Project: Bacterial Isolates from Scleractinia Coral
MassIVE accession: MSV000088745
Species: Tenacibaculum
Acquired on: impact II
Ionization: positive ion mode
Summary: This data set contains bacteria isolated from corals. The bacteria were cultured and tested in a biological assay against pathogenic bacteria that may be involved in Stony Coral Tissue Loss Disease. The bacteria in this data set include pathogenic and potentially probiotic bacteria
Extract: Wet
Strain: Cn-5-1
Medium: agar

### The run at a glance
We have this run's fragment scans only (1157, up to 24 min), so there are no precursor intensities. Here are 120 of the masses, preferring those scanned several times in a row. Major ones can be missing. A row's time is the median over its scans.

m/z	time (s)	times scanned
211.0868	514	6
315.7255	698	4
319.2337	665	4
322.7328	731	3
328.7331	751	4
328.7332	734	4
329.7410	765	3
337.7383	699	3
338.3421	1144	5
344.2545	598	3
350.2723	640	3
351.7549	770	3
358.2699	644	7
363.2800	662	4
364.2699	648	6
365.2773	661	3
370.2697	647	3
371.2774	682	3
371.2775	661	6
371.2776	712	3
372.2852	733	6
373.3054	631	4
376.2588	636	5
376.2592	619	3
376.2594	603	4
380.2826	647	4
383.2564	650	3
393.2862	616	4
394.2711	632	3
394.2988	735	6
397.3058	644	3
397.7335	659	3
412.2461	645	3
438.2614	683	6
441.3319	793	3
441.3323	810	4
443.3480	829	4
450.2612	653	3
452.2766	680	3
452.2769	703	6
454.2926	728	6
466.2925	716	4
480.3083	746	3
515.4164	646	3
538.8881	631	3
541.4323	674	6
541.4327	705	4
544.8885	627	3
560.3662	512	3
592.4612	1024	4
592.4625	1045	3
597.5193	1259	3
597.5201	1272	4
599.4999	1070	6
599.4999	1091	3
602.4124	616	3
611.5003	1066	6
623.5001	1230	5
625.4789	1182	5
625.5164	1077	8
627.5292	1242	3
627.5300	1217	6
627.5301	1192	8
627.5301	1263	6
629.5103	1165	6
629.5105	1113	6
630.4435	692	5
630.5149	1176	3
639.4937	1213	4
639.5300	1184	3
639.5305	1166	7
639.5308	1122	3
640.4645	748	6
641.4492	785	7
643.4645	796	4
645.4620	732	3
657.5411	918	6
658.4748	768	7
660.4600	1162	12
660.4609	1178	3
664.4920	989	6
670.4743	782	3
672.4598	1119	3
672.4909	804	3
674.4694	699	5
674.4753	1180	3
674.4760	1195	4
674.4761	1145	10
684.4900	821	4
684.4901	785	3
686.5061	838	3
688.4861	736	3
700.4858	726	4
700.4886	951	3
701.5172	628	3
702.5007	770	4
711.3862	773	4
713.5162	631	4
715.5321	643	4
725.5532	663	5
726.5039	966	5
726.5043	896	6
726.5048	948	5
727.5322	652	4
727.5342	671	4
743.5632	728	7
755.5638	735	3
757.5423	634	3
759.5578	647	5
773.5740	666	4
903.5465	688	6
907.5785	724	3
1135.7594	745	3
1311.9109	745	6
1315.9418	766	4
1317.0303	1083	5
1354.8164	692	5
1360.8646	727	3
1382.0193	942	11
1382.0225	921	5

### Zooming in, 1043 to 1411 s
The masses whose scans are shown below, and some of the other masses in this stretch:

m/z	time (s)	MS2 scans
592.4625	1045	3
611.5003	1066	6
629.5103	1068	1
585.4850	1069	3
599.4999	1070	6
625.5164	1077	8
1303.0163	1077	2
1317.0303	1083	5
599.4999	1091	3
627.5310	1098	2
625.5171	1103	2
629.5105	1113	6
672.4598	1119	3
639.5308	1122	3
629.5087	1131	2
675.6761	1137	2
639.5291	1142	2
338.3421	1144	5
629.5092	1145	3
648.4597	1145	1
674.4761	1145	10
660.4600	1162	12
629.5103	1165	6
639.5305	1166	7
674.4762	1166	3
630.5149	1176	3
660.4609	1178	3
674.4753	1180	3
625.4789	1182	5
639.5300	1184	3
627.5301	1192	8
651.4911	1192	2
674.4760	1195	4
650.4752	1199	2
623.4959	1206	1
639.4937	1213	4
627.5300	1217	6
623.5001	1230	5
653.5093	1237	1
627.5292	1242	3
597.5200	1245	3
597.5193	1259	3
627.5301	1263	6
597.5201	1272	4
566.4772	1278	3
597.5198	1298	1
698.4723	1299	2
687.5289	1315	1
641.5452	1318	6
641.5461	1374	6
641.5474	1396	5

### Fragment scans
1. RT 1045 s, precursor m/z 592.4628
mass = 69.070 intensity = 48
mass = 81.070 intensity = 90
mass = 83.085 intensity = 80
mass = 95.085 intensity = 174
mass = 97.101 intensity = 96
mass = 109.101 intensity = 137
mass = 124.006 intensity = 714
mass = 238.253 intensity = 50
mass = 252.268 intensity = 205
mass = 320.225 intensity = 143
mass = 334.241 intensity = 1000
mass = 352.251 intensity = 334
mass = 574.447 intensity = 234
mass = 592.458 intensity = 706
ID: C32H66NO6S+; most likely C32H65NO6S as [M+H]+. No structure assigned. Class: Fatty Acyls. This scan alone may not settle the call.
Candidates for C32H65NO6S [M+H]+, with the chance of each:
0.19 CC(C)CCCCCCCCCCCC(O)C(CS(=O)(=O)O)NC(=O)C(O)CCCCCCCCCCC(C)C
0.03 CCCCCCCCCCCCCCC(O)C(CS(=O)(=O)O)NC(=O)C(O)CCCCCCCCCCCCC
0.78 none of these
Annotated peaks:
592.458 C32H66NO6S+ precursor
574.447 C32H64NO5S+ loss of H2O
352.251 C17H38NO4S+
334.241 C17H36NO3S+
320.225 C16H34NO3S+
252.268 C17H34N+
238.253 C16H32N+
124.006 C2H6NO3S+
109.101 C8H13+
97.101 C7H13+
95.085 C7H11+
83.085 C6H11+
81.070 C6H9+
69.070 C5H9+

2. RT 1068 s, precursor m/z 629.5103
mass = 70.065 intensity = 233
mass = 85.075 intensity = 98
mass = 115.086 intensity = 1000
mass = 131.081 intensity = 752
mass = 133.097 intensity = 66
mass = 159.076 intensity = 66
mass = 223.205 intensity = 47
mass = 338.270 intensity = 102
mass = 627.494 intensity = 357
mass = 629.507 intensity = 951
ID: Best ion formula, uncertain: C35H69N2O7+.
Annotated peaks:
629.507 C35H69N2O7+ precursor
338.270 C20H36NO3+
223.205 C15H27O+
159.076 C6H11N2O3+
133.097 C5H13N2O2+
131.081 C5H11N2O2+
115.086 C5H11N2O+
85.075 C4H9N2+
70.065 C4H8N+

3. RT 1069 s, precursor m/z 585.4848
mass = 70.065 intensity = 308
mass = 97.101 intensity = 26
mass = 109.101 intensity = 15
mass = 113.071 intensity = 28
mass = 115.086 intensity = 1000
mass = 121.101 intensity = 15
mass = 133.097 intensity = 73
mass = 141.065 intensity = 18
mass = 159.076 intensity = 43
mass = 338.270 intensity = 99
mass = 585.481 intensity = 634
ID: Best ion formula, uncertain: C33H65N2O6+. Class: Carboxylic acids and derivatives.
Annotated peaks:
585.481 C33H65N2O6+ precursor
338.270 C20H36NO3+
159.076 C6H11N2O3+
133.097 C5H13N2O2+
115.086 C5H11N2O+
70.065 C4H8N+

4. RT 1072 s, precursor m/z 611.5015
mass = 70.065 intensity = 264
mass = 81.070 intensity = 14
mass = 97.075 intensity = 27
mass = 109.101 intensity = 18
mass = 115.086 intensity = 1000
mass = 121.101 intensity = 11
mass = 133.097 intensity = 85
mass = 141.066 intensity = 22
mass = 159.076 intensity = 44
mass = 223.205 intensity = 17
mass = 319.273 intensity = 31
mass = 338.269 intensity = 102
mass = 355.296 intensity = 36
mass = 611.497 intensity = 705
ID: C35H67N2O6+; most likely C35H66N2O6 as [M+H]+. No structure assigned.
Annotated peaks:
611.497 C35H67N2O6+ precursor
338.269 C20H36NO3+
159.076 C6H11N2O3+
133.097 C5H13N2O2+
115.086 C5H11N2O+
70.065 C4H8N+

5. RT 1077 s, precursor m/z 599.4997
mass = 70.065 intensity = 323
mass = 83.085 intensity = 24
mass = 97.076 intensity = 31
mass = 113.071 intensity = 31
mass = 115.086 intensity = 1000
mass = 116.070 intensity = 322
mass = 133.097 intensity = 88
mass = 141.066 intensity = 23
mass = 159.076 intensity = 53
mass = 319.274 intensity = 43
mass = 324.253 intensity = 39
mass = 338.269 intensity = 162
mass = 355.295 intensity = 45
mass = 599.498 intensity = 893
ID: C34H67N2O6+; most likely C34H66N2O6 as [M+H]+. No structure assigned.
Annotated peaks:
599.498 C34H67N2O6+ precursor
355.295 C20H39N2O3+
338.269 C20H36NO3+
319.274 C20H35N2O+
159.076 C6H11N2O3+
133.097 C5H13N2O2+
116.070 C5H10NO2+
115.086 C5H11N2O+
70.065 C4H8N+

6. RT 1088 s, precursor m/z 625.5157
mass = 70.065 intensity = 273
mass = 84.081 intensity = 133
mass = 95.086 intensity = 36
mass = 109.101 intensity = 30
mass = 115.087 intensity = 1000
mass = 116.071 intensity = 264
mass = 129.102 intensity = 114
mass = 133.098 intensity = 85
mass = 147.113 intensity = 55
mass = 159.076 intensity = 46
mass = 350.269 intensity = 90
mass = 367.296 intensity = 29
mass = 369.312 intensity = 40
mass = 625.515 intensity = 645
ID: C36H69N2O6+; most likely C36H68N2O6 as [M+H]+. No structure assigned.
Annotated peaks:
625.515 C36H69N2O6+ precursor
369.312 C21H41N2O3+
350.269 C21H36NO3+
159.076 C6H11N2O3+
147.113 C6H15N2O2+
133.098 C5H13N2O2+
129.102 C6H13N2O+
116.071 C5H10NO2+
115.087 C5H11N2O+
84.081 C5H10N+
70.065 C4H8N+

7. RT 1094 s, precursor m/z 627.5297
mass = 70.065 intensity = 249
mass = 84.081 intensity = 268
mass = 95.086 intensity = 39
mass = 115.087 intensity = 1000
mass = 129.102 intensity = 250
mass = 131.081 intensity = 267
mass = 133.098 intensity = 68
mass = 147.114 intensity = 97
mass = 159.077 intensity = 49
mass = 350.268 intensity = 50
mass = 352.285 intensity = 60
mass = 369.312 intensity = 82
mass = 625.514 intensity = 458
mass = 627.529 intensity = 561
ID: Best ion formula, uncertain: C36H71N2O6+.
Annotated peaks:
627.529 C36H71N2O6+ precursor
369.312 C21H41N2O3+
352.285 C21H38NO3+
159.077 C6H11N2O3+
147.114 C6H15N2O2+
133.098 C5H13N2O2+
131.081 C5H11N2O2+
129.102 C6H13N2O+
115.087 C5H11N2O+
84.081 C5H10N+
70.065 C4H8N+

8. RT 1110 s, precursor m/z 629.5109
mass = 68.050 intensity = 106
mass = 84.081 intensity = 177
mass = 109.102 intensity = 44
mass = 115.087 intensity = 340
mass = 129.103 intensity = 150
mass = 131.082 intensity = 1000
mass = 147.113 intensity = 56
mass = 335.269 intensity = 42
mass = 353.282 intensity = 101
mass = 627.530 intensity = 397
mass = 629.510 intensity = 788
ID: By mass alone: 147.113 C6H15N2O2+, 129.103 C6H13N2O+, 115.087 C5H11N2O+, 84.081 C5H10N+, 68.050 C4H6N+. Possible markers: 84.081 (lysine or pipecolate immonium). No formula scored well. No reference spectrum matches.

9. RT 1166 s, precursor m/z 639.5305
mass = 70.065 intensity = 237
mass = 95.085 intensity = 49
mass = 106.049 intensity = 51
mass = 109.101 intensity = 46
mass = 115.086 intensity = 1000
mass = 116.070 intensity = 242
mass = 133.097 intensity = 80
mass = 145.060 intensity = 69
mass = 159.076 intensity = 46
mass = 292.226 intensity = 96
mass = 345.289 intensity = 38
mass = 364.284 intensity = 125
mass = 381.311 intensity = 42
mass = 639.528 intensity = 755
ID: C37H71N2O6+; most likely C37H70N2O6 as [M+H]+. No structure assigned. This scan alone may not settle the call.
Annotated peaks:
639.528 C37H71N2O6+ precursor
381.311 C22H41N2O3+
364.284 C22H38NO3+
292.226 C18H30NO2+
159.076 C6H11N2O3+
145.060 C5H9N2O3+
133.097 C5H13N2O2+
116.070 C5H10NO2+
115.086 C5H11N2O+
109.101 C8H13+
106.049 C3H8NO3+
95.085 C7H11+
70.065 C4H8N+

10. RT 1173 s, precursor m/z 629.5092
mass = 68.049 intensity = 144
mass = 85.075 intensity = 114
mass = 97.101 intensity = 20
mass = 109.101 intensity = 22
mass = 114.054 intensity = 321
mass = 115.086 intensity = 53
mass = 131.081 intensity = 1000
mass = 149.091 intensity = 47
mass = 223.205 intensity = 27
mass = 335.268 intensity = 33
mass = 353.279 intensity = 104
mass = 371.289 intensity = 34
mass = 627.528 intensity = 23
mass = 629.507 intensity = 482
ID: Best ion formula, uncertain: C35H69N2O7+.
Annotated peaks:
629.507 C35H69N2O7+ precursor
353.279 C20H37N2O3+
149.091 C5H13N2O3+
131.081 C5H11N2O2+
115.086 C5H11N2O+
114.054 C5H8NO2+
85.075 C4H9N2+
68.049 C4H6N+

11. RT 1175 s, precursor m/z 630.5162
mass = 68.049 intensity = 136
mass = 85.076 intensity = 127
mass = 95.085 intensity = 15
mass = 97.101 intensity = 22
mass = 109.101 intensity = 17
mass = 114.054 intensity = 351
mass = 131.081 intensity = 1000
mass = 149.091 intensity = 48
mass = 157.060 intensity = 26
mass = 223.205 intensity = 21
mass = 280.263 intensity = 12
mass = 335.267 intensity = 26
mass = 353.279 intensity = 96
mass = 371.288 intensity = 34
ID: By mass alone: 131.081 C5H11N2O2+, 114.054 C5H8NO2+, 85.076 C4H9N2+, 68.049 C4H6N+. No formula scored well. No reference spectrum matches.

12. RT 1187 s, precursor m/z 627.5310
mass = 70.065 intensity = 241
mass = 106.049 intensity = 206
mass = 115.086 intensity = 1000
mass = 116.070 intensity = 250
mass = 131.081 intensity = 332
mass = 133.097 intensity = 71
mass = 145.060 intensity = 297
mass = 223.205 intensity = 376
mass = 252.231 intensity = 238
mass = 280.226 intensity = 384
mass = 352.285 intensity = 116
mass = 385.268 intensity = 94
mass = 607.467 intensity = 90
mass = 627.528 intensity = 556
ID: C36H71N2O6+; most likely C36H70N2O6 as [M+H]+. No structure assigned.
Annotated peaks:
627.528 C36H71N2O6+ precursor
385.268 C20H37N2O5+
352.285 C21H38NO3+
280.226 C17H30NO2+
252.231 C16H30NO+
223.205 C15H27O+
145.060 C5H9N2O3+
133.097 C5H13N2O2+
131.081 C5H11N2O2+
116.070 C5H10NO2+
115.086 C5H11N2O+
106.049 C3H8NO3+
70.065 C4H8N+

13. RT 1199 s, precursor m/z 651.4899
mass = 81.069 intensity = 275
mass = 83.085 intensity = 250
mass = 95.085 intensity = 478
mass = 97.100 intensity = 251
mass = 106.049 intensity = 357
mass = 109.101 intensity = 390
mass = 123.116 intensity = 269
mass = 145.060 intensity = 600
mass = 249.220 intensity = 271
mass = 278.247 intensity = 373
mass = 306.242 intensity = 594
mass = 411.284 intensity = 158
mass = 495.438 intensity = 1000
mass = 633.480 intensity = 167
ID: Mass differences fit H2O to 633.480. By mass alone: 145.060 C5H9N2O3+, 123.116 C9H15+, 109.101 C8H13+, 106.049 C3H8NO3+, 97.100 C7H13+, 95.085 C7H11+, 83.085 C6H11+, 81.069 C6H9+. Tentative formulas, best first: C37H67N2O7+ 0.29. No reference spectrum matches.

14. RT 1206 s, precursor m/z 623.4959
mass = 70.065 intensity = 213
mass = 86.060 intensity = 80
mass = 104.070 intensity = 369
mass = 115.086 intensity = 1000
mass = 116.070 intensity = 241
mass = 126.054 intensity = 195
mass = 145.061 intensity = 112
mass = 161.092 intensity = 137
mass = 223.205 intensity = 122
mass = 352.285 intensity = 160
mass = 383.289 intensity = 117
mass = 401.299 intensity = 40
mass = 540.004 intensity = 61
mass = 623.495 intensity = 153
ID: By mass alone: 161.092 C6H13N2O3+, 145.061 C5H9N2O3+, 116.070 C5H10NO2+, 115.086 C5H11N2O+, 104.070 C4H10NO2+, 86.060 C4H8NO+, 70.065 C4H8N+. Possible markers: 70.065 (proline immonium). Tentative formulas, best first: C36H67N2O6+ 0.11. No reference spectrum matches.

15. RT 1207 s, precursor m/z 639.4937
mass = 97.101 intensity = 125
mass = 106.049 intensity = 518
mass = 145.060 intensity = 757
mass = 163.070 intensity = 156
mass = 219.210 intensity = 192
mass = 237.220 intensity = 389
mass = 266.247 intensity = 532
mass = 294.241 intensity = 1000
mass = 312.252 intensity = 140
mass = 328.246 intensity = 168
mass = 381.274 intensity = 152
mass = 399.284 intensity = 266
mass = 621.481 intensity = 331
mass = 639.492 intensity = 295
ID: C36H67N2O7+; most likely C36H66N2O7 as [M+H]+. No structure assigned. Class: Carboxylic acids and derivatives.
Annotated peaks:
639.492 C36H67N2O7+ precursor
621.481 C36H65N2O6+ loss of H2O
399.284 C21H39N2O5+
381.274 C21H37N2O4+
328.246 C18H34NO4+
312.252 C18H34NO3+
294.241 C18H32NO2+
266.247 C17H32NO+
237.220 C16H29O+
219.210 C16H27+
163.070 C5H11N2O4+
145.060 C5H9N2O3+
106.049 C3H8NO3+
97.101 C7H13+

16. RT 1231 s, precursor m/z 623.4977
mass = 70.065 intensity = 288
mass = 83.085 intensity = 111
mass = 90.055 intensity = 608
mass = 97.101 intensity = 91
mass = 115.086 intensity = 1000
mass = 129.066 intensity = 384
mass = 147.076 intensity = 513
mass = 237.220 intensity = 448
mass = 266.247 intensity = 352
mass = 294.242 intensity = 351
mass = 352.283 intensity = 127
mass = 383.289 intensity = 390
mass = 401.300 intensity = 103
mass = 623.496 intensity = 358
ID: Best ion formula, uncertain: C36H67N2O6+. Class: Carboxylic acids and derivatives.
Annotated peaks:
623.496 C36H67N2O6+ precursor
401.300 C21H41N2O5+
383.289 C21H39N2O4+
352.283 C21H38NO3+
294.242 C18H32NO2+
266.247 C17H32NO+
237.220 C16H29O+
147.076 C5H11N2O3+
129.066 C5H9N2O2+
115.086 C5H11N2O+
97.101 C7H13+
90.055 C3H8NO2+
83.085 C6H11+
70.065 C4H8N+

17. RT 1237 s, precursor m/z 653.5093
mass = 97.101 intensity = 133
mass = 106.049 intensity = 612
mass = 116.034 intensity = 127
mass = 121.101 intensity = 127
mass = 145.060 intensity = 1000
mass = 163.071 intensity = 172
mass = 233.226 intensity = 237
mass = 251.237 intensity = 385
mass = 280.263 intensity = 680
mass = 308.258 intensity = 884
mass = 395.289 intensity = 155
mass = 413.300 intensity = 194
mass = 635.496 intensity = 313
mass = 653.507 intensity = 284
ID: Tentatively CCCCCC=CCCCCCCCC(=O)OC(CCCCCCCC)CCCCCCCC(=O)NCC(=O)NC(CO)C(=O)O or a related isomer (C37H68N2O7, [M+H]+).
Annotated peaks:
653.507 C37H69N2O7+ precursor
635.496 C37H67N2O6+ loss of H2O
413.300 C22H41N2O5+
395.289 C22H39N2O4+
308.258 C19H34NO2+
280.263 C18H34NO+
251.237 C17H31O+
233.226 C17H29+
163.071 C5H11N2O4+
145.060 C5H9N2O3+
121.101 C9H13+
116.034 C4H6NO3+
106.049 C3H8NO3+
97.101 C7H13+

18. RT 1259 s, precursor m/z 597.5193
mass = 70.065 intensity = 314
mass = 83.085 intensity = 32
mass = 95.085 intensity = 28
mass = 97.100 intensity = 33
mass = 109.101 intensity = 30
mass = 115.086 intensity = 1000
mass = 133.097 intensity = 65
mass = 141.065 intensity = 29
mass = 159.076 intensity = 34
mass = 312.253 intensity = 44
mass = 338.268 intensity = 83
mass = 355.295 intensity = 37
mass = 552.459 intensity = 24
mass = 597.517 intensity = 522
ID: C35H69N2O5+; most likely C35H68N2O5 as [M+H]+. No structure assigned.
Candidates for C35H68N2O5 [M+H]+, with the chance of each:
0.10 CCCCCCCCCCCCC(CC(=O)NC(CCCN)C(=O)O)OC(=O)CCCCCCCCCCCC(C)C (in silico)
0.05 CC(C)CCCCCCCCCCCC(=O)OC(CCCCCCCCCC(C)C)CC(=O)NC(CCCN)C(=O)O (in silico)
0.03 CCCCCCCCCCCCCCC(=O)OC(CCCCCCC)CCCCCCC(=O)NC(CCCN)C(=O)O
0.03 5-amino-2-(9-undecanoyloxynonadecanoylamino)pentanoic acid, CCCCCCCCCCC(=O)OC(CCCCCCCCCC)CCCCCCCC(=O)NC(CCCN)C(=O)O
0.79 none of these
Annotated peaks:
597.517 C35H69N2O5+ precursor
338.268 C20H36NO3+
312.253 C18H34NO3+
133.097 C5H13N2O2+
115.086 C5H11N2O+
70.065 C4H8N+

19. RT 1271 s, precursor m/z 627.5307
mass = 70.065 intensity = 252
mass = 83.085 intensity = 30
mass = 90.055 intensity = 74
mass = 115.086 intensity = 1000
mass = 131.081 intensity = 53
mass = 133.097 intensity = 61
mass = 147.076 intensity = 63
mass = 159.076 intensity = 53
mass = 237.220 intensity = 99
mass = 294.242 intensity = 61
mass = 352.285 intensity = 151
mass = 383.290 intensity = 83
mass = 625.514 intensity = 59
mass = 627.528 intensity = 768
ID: Best ion formula, uncertain: C36H71N2O6+.
Annotated peaks:
627.528 C36H71N2O6+ precursor
383.290 C21H39N2O4+
352.285 C21H38NO3+
294.242 C18H32NO2+
237.220 C16H29O+
159.076 C6H11N2O3+
147.076 C5H11N2O3+
133.097 C5H13N2O2+
131.081 C5H11N2O2+
115.086 C5H11N2O+
90.055 C3H8NO2+
70.065 C4H8N+

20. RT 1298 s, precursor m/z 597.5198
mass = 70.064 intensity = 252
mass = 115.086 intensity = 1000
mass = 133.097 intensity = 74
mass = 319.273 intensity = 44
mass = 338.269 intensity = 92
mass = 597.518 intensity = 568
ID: Tentatively 5-amino-2-(9-undecanoyloxynonadecanoylamino)pentanoic acid, CCCCCCCCCCC(=O)OC(CCCCCCCCCC)CCCCCCCC(=O)NC(CCCN)C(=O)O or a related isomer (C35H68N2O5, [M+H]+).
Annotated peaks:
597.518 C35H69N2O5+ precursor
338.269 C20H36NO3+
319.273 C20H35N2O+
133.097 C5H13N2O2+
115.086 C5H11N2O+
70.064 C4H8N+

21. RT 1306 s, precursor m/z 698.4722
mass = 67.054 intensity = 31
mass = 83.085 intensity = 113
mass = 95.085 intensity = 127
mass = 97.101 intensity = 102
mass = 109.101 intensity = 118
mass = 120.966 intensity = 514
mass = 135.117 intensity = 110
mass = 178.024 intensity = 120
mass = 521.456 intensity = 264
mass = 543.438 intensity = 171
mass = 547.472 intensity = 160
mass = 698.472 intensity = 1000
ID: Composition C36H70NNaO8P+; not identified further.
Annotated peaks:
698.472 C36H70NNaO8P+ precursor
178.024 C3H10NNaO4P+
135.117 C10H15+
109.101 C8H13+
97.101 C7H13+
95.085 C7H11+
83.085 C6H11+
67.054 C5H7+

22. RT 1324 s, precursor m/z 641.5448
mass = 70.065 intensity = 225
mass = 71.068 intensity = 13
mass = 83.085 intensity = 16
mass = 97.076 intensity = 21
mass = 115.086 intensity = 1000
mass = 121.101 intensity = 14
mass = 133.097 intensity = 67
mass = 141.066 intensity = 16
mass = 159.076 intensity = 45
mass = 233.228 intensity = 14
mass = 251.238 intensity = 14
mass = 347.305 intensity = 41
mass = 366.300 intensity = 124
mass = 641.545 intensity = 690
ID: C37H73N2O6+; most likely C37H72N2O6 as [M+H]+. No structure assigned.
Candidates for C37H72N2O6 [M+H]+, with the chance of each:
0.12 CC(C)CCCCCCCCCCCC(CC(=O)NC(CCCN)C(=O)O)OC(=O)CC(O)CCCCCCCCCC(C)C (in silico)
0.04 CC(C)CCCCCCCCCCCC(O)CC(=O)NC(CCCN)C(=O)OC(CCCCCCCCCC(C)C)CC(=O)O (in silico)
0.84 none of these
Annotated peaks:
641.545 C37H73N2O6+ precursor
366.300 C22H40NO3+
347.305 C22H39N2O+
159.076 C6H11N2O3+
133.097 C5H13N2O2+
115.086 C5H11N2O+
70.065 C4H8N+

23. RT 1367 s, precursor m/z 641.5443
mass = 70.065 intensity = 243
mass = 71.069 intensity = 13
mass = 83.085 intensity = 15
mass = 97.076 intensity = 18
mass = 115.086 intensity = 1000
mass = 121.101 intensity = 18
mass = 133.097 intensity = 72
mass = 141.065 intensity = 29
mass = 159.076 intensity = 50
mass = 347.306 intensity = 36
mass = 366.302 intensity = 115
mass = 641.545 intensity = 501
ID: C37H73N2O6+; most likely C37H72N2O6 as [M+H]+. No structure assigned.
Candidates for C37H72N2O6 [M+H]+, with the chance of each:
0.12 CC(C)CCCCCCCCCCCC(CC(=O)NC(CCCN)C(=O)O)OC(=O)CC(O)CCCCCCCCCC(C)C (in silico)
0.04 CC(C)CCCCCCCCCCCC(O)CC(=O)NC(CCCN)C(=O)OC(CCCCCCCCCC(C)C)CC(=O)O (in silico)
0.84 none of these
Annotated peaks:
641.545 C37H73N2O6+ precursor
366.302 C22H40NO3+
159.076 C6H11N2O3+
133.097 C5H13N2O2+
115.086 C5H11N2O+
70.065 C4H8N+

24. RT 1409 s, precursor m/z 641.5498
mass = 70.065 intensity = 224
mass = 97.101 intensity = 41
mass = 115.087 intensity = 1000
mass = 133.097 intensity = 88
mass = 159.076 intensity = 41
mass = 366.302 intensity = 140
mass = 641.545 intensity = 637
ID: C37H73N2O6+; most likely C37H72N2O6 as [M+H]+. No structure assigned. Class: Carboxylic acids and derivatives.
Candidates for C37H72N2O6 [M+H]+, with the chance of each:
0.12 CC(C)CCCCCCCCCCCC(CC(=O)NC(CCCN)C(=O)O)OC(=O)CC(O)CCCCCCCCCC(C)C (in silico)
0.04 CC(C)CCCCCCCCCCCC(O)CC(=O)NC(CCCN)C(=O)OC(CCCCCCCCCC(C)C)CC(=O)O (in silico)
0.84 none of these
Annotated peaks:
641.545 C37H73N2O6+ precursor
366.302 C22H40NO3+
159.076 C6H11N2O3+
133.097 C5H13N2O2+
115.087 C5H11N2O+
97.101 C7H13+
70.065 C4H8N+

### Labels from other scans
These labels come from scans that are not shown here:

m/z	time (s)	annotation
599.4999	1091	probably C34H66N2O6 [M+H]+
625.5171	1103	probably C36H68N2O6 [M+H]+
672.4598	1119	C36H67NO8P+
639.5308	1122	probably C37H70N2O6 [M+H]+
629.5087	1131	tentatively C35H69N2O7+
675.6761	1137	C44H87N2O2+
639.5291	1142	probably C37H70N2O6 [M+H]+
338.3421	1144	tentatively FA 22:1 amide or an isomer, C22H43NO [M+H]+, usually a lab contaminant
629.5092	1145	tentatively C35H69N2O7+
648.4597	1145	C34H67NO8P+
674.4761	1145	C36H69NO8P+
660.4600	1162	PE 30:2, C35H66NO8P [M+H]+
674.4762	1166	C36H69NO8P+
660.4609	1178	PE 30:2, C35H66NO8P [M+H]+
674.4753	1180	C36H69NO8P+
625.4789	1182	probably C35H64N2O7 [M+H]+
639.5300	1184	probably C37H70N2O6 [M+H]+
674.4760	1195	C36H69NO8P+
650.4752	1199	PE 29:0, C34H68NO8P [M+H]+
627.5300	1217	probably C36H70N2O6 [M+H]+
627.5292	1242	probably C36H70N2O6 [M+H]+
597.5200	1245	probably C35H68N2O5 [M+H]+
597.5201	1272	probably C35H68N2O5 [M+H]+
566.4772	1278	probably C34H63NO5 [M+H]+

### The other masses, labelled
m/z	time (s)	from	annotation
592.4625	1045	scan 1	probably C32H65NO6S [M+H]+
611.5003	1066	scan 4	probably C35H66N2O6 [M+H]+
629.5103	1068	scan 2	tentatively C35H69N2O7+
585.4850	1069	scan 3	tentatively C33H65N2O6+
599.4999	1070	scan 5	probably C34H66N2O6 [M+H]+
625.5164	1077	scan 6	probably C36H68N2O6 [M+H]+
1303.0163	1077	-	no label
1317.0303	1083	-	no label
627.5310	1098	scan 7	tentatively C36H71N2O6+
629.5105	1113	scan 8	no label
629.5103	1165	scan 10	tentatively C35H69N2O7+
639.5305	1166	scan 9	probably C37H70N2O6 [M+H]+
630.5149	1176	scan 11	no label
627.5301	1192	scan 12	probably C36H70N2O6 [M+H]+
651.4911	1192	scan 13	no label
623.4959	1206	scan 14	no label
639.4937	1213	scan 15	probably C36H66N2O7 [M+H]+
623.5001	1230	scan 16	tentatively C36H67N2O6+
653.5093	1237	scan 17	tentatively CCCCCC=CCCCCCCCC(=O)OC(CCCCCCCC)CCCCCCCC(=O)NCC(=O)NC(CO)C(=O)O or an isomer, C37H68N2O7 [M+H]+
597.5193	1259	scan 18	probably C35H68N2O5 [M+H]+
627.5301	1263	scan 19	tentatively C36H71N2O6+
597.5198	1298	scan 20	tentatively 5-amino-2-(9-undecanoyloxynonadecanoylamino)pentanoic acid or an isomer, C35H68N2O5 [M+H]+
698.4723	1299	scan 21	C36H70NNaO8P+
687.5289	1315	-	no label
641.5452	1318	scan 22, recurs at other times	probably C37H72N2O6 [M+H]+ (perhaps background, or a peak's tail)
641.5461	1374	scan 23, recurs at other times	probably C37H72N2O6 [M+H]+ (perhaps background, or a peak's tail)
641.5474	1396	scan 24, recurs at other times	probably C37H72N2O6 [M+H]+ (perhaps background, or a peak's tail)